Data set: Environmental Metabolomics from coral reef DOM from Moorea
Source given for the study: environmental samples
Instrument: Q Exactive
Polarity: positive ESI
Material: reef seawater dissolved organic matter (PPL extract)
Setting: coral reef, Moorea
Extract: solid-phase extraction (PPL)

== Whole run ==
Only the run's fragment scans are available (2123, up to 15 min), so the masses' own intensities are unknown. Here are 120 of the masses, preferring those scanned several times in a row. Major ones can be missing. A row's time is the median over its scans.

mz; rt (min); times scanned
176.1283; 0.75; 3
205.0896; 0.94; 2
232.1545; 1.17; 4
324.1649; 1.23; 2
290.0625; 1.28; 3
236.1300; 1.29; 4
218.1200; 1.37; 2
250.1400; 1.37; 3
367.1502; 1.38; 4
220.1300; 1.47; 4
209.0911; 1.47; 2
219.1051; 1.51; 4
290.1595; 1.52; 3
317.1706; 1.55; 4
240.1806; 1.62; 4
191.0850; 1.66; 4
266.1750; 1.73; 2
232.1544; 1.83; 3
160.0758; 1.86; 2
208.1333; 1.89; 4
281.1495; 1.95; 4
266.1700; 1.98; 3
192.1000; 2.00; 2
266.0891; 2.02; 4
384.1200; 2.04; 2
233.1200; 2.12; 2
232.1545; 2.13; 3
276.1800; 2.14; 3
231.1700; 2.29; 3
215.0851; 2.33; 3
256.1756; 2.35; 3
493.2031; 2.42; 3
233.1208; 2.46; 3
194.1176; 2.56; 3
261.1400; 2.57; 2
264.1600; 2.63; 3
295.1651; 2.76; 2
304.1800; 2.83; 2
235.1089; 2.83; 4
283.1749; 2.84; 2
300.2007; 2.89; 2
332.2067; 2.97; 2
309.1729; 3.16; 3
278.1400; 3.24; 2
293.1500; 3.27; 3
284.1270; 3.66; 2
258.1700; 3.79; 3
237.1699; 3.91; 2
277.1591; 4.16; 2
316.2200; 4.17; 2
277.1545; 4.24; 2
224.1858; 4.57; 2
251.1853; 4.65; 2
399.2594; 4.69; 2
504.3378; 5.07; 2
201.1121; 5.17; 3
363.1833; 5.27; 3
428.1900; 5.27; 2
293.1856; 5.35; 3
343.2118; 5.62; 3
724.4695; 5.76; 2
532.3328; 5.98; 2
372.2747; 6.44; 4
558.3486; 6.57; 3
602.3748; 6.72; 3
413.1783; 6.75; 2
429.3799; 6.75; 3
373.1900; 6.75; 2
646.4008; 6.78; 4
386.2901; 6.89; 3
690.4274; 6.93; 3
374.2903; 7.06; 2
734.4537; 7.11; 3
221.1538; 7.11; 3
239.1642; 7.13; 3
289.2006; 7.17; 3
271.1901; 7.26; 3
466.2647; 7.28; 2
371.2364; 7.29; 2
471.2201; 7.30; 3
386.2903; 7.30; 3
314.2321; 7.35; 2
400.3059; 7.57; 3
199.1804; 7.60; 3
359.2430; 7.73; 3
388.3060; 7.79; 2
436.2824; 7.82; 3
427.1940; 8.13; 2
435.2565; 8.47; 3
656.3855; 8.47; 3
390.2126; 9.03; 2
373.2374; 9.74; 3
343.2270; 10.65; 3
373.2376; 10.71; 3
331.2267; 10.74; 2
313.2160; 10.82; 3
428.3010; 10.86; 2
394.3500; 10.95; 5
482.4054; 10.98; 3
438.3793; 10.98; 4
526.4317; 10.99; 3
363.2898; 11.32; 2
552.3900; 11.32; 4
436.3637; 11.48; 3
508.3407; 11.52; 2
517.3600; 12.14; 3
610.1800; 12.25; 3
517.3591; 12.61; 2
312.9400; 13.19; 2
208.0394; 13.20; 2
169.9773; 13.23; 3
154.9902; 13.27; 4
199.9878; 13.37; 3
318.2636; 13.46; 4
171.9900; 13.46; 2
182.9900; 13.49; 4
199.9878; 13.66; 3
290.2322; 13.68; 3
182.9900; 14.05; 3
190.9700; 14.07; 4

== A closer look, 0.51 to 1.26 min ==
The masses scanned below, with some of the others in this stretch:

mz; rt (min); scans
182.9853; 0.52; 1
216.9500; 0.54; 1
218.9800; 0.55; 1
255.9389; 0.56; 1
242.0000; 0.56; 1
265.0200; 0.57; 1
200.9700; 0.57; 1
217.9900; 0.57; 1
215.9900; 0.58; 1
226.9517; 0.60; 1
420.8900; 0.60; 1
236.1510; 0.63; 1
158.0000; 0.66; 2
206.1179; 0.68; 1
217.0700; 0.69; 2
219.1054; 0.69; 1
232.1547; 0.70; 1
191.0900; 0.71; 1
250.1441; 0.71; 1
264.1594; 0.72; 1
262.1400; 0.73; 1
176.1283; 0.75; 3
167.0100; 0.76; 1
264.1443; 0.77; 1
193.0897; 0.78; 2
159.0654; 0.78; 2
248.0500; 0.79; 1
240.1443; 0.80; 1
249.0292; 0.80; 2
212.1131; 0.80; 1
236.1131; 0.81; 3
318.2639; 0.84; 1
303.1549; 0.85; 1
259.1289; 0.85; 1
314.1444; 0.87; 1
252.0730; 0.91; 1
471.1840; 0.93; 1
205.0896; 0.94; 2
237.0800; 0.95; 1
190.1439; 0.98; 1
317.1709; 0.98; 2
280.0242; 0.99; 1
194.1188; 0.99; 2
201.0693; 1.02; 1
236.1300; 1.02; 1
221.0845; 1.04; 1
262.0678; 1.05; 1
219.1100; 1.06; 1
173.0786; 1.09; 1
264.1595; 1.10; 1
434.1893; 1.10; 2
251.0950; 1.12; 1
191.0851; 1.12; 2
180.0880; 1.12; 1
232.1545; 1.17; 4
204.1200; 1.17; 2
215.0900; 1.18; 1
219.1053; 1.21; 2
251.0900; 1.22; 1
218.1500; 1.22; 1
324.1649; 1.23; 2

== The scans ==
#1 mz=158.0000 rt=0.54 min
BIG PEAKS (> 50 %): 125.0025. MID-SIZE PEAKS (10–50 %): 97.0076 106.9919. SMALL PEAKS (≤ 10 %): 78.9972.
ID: Formula candidates: C5H5NO3P+, score 0.08.

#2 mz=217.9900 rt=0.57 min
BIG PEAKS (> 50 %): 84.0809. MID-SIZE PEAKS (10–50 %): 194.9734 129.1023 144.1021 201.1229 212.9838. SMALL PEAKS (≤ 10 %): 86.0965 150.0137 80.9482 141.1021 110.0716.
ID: Likely inorganic or metal-containing ion. This scan alone may not settle the call.

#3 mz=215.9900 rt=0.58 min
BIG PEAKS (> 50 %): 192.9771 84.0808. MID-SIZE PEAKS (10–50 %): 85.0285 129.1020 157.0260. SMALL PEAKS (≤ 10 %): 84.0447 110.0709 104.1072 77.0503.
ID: Unknown.

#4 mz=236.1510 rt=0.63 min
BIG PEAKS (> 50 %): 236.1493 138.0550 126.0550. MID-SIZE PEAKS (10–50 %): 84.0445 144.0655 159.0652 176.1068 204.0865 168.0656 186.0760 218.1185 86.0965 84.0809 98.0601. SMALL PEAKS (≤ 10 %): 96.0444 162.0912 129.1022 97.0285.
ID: By mass alone: 129.1022 C6H13N2O+, 86.0965 C5H12N+, 84.0809 C5H10N+. Commonly read as 86.0965 (leucine or isoleucine immonium), 84.0809 (lysine or pipecolate immonium), though other structures fit.

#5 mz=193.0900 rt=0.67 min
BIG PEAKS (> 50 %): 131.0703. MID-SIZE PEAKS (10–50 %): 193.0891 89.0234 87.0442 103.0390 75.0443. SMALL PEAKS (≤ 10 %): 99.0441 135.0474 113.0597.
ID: Fragments: 131.0703 C6H11O3+, 103.0390 C4H7O3+, 99.0441 C5H7O2+, 89.0234 C3H5O3+, 87.0442 C4H7O2+, 75.0443 C3H7O2+. Likely formula C8H17O3S ([M]+, ion C8H17O3S+).
Possible structures for C8H17O3S [M]+ (probability): COC(=O)C(O)CCC[S+](C)C (in silico) (0.12); COC(=O)C(CC[S+](C)C)OC (in silico) (0.03); not listed (0.85)

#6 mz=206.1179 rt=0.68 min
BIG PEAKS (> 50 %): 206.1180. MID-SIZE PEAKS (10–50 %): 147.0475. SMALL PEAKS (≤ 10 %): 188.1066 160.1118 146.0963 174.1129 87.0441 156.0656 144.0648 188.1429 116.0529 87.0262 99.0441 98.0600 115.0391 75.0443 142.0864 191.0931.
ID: Precursor loses H2O to 188.1066, CH2O2 to 160.1118, C2H4O2 to 146.0963. Ion formula probably C12H16NO2+. This spectrum alone may not be enough to confirm it.

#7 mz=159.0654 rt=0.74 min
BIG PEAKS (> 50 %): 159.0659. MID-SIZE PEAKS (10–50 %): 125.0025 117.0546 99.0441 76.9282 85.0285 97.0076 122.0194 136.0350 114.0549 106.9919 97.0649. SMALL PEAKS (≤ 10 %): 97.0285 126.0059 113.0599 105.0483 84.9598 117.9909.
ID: Precursor loses C2H2O to 117.0546, CH2O2 to 113.0599, C2H4O2 to 99.0441. Fragments: 117.0546 C5H9O3+, 99.0441 C5H7O2+, 97.0649 C6H9O+, 85.0285 C4H5O2+. Likely formula C7H10O4 ([M+H]+, ion C7H11O4+).

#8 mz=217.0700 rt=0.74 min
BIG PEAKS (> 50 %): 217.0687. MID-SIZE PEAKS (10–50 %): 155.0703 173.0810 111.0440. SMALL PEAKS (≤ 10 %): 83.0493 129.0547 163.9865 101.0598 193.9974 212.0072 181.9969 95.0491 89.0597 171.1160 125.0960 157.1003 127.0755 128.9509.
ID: Precursor loses CO2 to 173.0810. By mass alone: 173.0810 C8H13O4+, 155.0703 C8H11O3+, 129.0547 C6H9O3+, 111.0440 C6H7O2+, 83.0493 C5H7O+. Formula candidates: C9H13O6+, score 0.21.

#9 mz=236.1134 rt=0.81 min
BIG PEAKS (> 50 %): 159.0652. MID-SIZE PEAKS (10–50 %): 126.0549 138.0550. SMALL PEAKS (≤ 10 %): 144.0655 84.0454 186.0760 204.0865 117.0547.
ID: Fragments: 159.0652 C7H11O4+, 126.0549 C6H8NO2+. Likely formula C9H17NO6 ([M+H]+, ion C9H18NO6+).

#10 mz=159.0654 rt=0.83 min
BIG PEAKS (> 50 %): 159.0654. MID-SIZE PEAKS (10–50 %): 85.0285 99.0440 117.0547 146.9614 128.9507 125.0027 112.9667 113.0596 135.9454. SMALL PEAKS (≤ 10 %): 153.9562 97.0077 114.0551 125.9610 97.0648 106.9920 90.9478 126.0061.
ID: Precursor loses C2H2O to 117.0547, CH2O2 to 113.0596, C2H4O2 to 99.0440. Likely formula C7H10O4 ([M+H]+, ion C7H11O4+).

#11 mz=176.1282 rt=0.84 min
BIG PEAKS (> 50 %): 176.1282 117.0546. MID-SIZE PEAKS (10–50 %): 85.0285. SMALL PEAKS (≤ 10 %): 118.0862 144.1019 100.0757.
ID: Assigned ions: 118.0862 C5H12NO2+, 117.0546 C5H9O3+, 85.0285 C4H5O2+. Composition C8H18NO3+; not identified further.

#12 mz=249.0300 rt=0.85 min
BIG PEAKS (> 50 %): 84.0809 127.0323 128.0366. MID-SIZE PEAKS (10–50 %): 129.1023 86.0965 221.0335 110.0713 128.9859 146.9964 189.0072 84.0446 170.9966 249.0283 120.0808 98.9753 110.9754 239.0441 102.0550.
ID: By mass alone: 110.0713 C5H8N3+, 102.0550 C4H8NO2+, 84.0446 C4H6NO+. Commonly read as 110.0713 (histidine immonium), 84.0446 (glutamate or glutamine fragment), though other structures fit.

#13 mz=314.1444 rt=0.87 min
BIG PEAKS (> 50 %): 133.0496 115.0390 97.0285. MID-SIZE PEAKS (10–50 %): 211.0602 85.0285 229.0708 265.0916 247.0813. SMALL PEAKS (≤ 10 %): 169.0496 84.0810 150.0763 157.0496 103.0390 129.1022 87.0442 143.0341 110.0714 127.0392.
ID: Assigned ions: 133.0496 C5H9O4+, 115.0390 C5H7O3+. Likely formula C11H20O9 ([M+NH4]+, ion C11H24NO9+). Likely class: Organooxygen compounds.

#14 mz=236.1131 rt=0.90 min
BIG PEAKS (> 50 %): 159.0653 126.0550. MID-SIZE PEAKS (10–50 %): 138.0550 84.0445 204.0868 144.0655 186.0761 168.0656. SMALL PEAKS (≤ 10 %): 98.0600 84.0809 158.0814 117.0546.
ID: Precursor loses CH4O to 204.0868. Assigned ions: 159.0653 C7H11O4+, 126.0550 C6H8NO2+. Likely formula C9H17NO6 ([M+H]+, ion C9H18NO6+).

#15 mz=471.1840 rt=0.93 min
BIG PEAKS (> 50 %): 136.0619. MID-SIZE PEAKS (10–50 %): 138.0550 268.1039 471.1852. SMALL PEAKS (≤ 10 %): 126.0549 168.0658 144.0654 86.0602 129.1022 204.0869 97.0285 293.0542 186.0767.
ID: Precursor loses C8H13NO5 to 268.1039. By mass alone: 168.0658 C8H10NO3+, 144.0654 C6H10NO3+, 138.0550 C7H8NO2+, 136.0619 C5H6N5+, 126.0549 C6H8NO2+. Commonly read as 136.0619 (protonated adenine), though other structures fit.

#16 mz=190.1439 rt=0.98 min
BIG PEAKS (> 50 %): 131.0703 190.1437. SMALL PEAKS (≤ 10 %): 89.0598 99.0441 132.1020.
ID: Fragment formulas: 131.0703 C6H11O3+, 89.0598 C4H9O2+. Composition C9H20NO3+; not identified further.
Possible structures for C9H20NO3 [M]+ (probability): [(2R)-4-ethoxy-2-hydroxy-4-oxobutyl]-trimethylazanium, CCOC(=O)CC(O)C[N+](C)(C)C (0.09); CC(O)CC(=O)OCC[N+](C)(C)C (in silico) (0.06); C[N+](C)(C)CCCC(=O)OCCO (in silico) (0.03); not listed (0.82)

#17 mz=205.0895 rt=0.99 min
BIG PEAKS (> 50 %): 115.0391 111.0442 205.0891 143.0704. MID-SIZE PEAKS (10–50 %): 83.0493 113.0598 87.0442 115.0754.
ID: Ion formula probably C9H17O3S+.
Possible structures for C9H17O3S [M]+ (probability): COC(=O)CCC(=O)CC[S+](C)C (in silico) (0.14); not listed (0.86)

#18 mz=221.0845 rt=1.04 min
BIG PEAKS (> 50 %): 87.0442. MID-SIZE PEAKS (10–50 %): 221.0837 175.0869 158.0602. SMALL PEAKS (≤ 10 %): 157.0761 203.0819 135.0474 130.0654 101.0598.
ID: Likely formula C9H16O4S ([M+H]+, ion C9H17O4S+). This scan alone may not settle the call.

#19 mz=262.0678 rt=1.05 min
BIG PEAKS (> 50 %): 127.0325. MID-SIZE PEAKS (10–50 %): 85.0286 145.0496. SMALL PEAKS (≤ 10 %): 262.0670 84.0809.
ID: Formula candidates: C9H16N3O2S2+, score 0.75. Under C9H16N3O2S2+: fragments: 127.0325 C5H7N2S+, 85.0286 C4H5O2+, 84.0809 C5H10N+.

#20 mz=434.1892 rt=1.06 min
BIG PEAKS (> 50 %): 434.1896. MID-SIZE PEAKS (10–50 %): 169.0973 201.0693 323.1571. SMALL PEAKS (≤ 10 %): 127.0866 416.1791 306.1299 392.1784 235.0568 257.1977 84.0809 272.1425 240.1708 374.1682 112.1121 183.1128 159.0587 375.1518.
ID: Precursor loses H2O to 416.1791, C2H2O to 392.1784, C2H4O2 to 374.1682. Assigned ions: 323.1571 C12H27N4O2S2+, 169.0973 C8H13N2O2+. Likely formula C17H31N5O4S2 ([M+H]+, ion C17H32N5O4S2+). Likely class: Carboxylic acids and derivatives.

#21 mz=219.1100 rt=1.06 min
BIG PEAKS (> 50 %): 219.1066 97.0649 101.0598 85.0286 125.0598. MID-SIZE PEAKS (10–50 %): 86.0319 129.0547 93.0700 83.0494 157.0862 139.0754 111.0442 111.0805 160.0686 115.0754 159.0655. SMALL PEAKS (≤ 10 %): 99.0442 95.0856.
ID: By mass alone: 125.0598 C7H9O2+, 101.0598 C5H9O2+, 97.0649 C6H9O+, 93.0700 C7H9+, 85.0286 C4H5O2+.

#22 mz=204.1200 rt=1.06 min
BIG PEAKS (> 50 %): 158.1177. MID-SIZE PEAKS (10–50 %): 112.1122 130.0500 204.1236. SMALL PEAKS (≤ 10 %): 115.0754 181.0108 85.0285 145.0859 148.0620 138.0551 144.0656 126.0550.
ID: Fragments: 158.1177 C8H16NO2+, 130.0500 C5H8NO3+, 115.0754 C6H11O2+, 112.1122 C7H14N+. Composition C9H18NO4+; not identified further. Likely class: Carboxylic acids and derivatives.

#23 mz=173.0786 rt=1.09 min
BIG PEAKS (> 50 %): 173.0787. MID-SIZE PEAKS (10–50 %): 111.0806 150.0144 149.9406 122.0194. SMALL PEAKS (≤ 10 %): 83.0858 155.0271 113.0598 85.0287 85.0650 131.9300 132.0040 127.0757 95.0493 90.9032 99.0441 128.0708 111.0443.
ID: By mass alone: 128.0708 C6H10NO2+, 99.0441 C5H7O2+.

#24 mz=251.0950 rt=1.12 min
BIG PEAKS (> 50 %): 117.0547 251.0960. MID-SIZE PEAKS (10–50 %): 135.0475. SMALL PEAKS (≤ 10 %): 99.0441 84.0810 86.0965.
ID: By mass alone: 117.0547 C5H9O3+, 99.0441 C5H7O2+, 86.0965 C5H12N+, 84.0810 C5H10N+. Formula candidates: C10H19O5S+, score 0.14.

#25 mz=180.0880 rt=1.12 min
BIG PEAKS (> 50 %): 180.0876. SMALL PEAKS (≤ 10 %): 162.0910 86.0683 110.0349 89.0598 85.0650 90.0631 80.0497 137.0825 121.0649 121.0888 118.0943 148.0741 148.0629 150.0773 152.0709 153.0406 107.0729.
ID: Precursor loses CH2O to 150.0773, CH4O to 148.0629, HNCO to 137.0825. Composition C7H10N5O+; not identified further. This scan alone may not settle the call.

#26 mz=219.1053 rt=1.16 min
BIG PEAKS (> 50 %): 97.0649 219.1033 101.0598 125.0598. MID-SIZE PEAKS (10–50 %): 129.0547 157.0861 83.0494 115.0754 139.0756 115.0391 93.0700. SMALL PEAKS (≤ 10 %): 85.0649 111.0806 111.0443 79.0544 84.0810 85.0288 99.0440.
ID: Formula candidates: C10H19O3S+, score 0.68. Under C10H19O3S+: fragment formulas: 101.0598 C5H9O2+, 97.0649 C6H9O+.

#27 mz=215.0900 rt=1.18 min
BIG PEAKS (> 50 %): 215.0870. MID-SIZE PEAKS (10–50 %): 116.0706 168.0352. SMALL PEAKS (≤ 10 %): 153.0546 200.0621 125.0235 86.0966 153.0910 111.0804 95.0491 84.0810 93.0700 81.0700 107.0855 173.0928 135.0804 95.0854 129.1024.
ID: By mass alone: 153.0546 C8H9O3+, 125.0235 C6H5O3+, 111.0804 C7H11O+, 95.0491 C6H7O+, 84.0810 C5H10N+. Commonly read as 84.0810 (lysine or pipecolate immonium), though other structures fit.

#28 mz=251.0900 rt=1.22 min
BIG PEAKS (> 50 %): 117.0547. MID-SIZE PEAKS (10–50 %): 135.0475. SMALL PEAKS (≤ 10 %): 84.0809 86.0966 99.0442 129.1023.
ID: By mass alone: 117.0547 C5H9O3+, 99.0442 C5H7O2+, 86.0966 C5H12N+, 84.0809 C5H10N+. Formula candidates: C7H16N4O4P+, score 0.21.

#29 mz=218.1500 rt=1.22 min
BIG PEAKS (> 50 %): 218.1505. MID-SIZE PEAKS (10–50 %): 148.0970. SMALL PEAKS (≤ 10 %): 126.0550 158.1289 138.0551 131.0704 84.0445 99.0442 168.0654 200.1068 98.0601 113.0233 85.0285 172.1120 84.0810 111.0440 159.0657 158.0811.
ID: Precursor loses C2H4O2 to 158.1289. By mass alone: 158.1289 C7H16N3O+, 148.0970 C6H14NO3+, 131.0704 C6H11O3+, 99.0442 C5H7O2+, 84.0445 C4H6NO+. Commonly read as 84.0445 (glutamate or glutamine fragment), though other structures fit. Formula candidates: C9H20N3O3+, score 0.28.

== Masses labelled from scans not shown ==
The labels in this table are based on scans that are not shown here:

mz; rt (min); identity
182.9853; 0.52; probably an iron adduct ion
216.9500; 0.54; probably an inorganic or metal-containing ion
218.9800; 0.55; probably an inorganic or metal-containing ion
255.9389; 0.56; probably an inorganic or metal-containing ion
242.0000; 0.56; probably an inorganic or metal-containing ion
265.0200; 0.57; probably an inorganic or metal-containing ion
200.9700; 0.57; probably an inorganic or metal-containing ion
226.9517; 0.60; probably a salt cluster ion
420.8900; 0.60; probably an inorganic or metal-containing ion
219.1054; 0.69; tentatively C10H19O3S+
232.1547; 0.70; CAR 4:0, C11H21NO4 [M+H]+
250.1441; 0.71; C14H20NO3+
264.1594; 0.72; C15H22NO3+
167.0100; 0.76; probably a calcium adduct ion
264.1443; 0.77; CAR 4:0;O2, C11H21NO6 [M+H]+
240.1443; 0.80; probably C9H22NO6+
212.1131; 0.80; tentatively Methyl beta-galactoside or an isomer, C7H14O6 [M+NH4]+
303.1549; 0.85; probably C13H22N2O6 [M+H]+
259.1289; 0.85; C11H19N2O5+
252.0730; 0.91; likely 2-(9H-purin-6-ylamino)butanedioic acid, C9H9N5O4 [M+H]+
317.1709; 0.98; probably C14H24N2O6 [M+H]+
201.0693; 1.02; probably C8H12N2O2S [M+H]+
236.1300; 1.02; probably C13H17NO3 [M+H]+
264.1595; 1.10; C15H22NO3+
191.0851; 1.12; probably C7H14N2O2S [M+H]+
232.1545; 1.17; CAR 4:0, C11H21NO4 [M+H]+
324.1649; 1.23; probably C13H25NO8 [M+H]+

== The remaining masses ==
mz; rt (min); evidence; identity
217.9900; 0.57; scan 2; probably an inorganic or metal-containing ion
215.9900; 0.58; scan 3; unlabelled
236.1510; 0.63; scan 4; unlabelled
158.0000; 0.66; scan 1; unlabelled
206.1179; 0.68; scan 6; tentatively C12H16NO2+
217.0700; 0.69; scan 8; unlabelled
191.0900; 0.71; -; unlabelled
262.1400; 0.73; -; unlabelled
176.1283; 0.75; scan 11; C8H18NO3+
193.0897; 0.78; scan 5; probably C8H17O3S [M]+
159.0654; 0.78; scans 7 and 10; probably C7H10O4 [M+H]+
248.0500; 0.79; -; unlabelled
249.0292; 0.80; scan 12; unlabelled
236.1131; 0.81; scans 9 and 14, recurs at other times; probably C9H17NO6 [M+H]+ (perhaps background, or a peak's tail)
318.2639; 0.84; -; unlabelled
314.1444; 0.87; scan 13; probably C11H20O9 [M+NH4]+
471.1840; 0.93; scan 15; unlabelled
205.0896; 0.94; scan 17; tentatively C9H17O3S+
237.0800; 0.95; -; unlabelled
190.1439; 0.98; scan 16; C9H20NO3+
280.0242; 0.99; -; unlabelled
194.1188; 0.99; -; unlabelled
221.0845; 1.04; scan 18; probably C9H16O4S [M+H]+
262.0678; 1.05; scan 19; unlabelled
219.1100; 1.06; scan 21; unlabelled
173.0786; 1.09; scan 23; unlabelled
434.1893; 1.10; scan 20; probably C17H31N5O4S2 [M+H]+
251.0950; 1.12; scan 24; unlabelled
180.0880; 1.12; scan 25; probably C7H10N5O+
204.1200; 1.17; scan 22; C9H18NO4+
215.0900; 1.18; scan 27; unlabelled
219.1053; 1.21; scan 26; unlabelled
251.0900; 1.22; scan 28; unlabelled
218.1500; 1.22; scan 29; unlabelled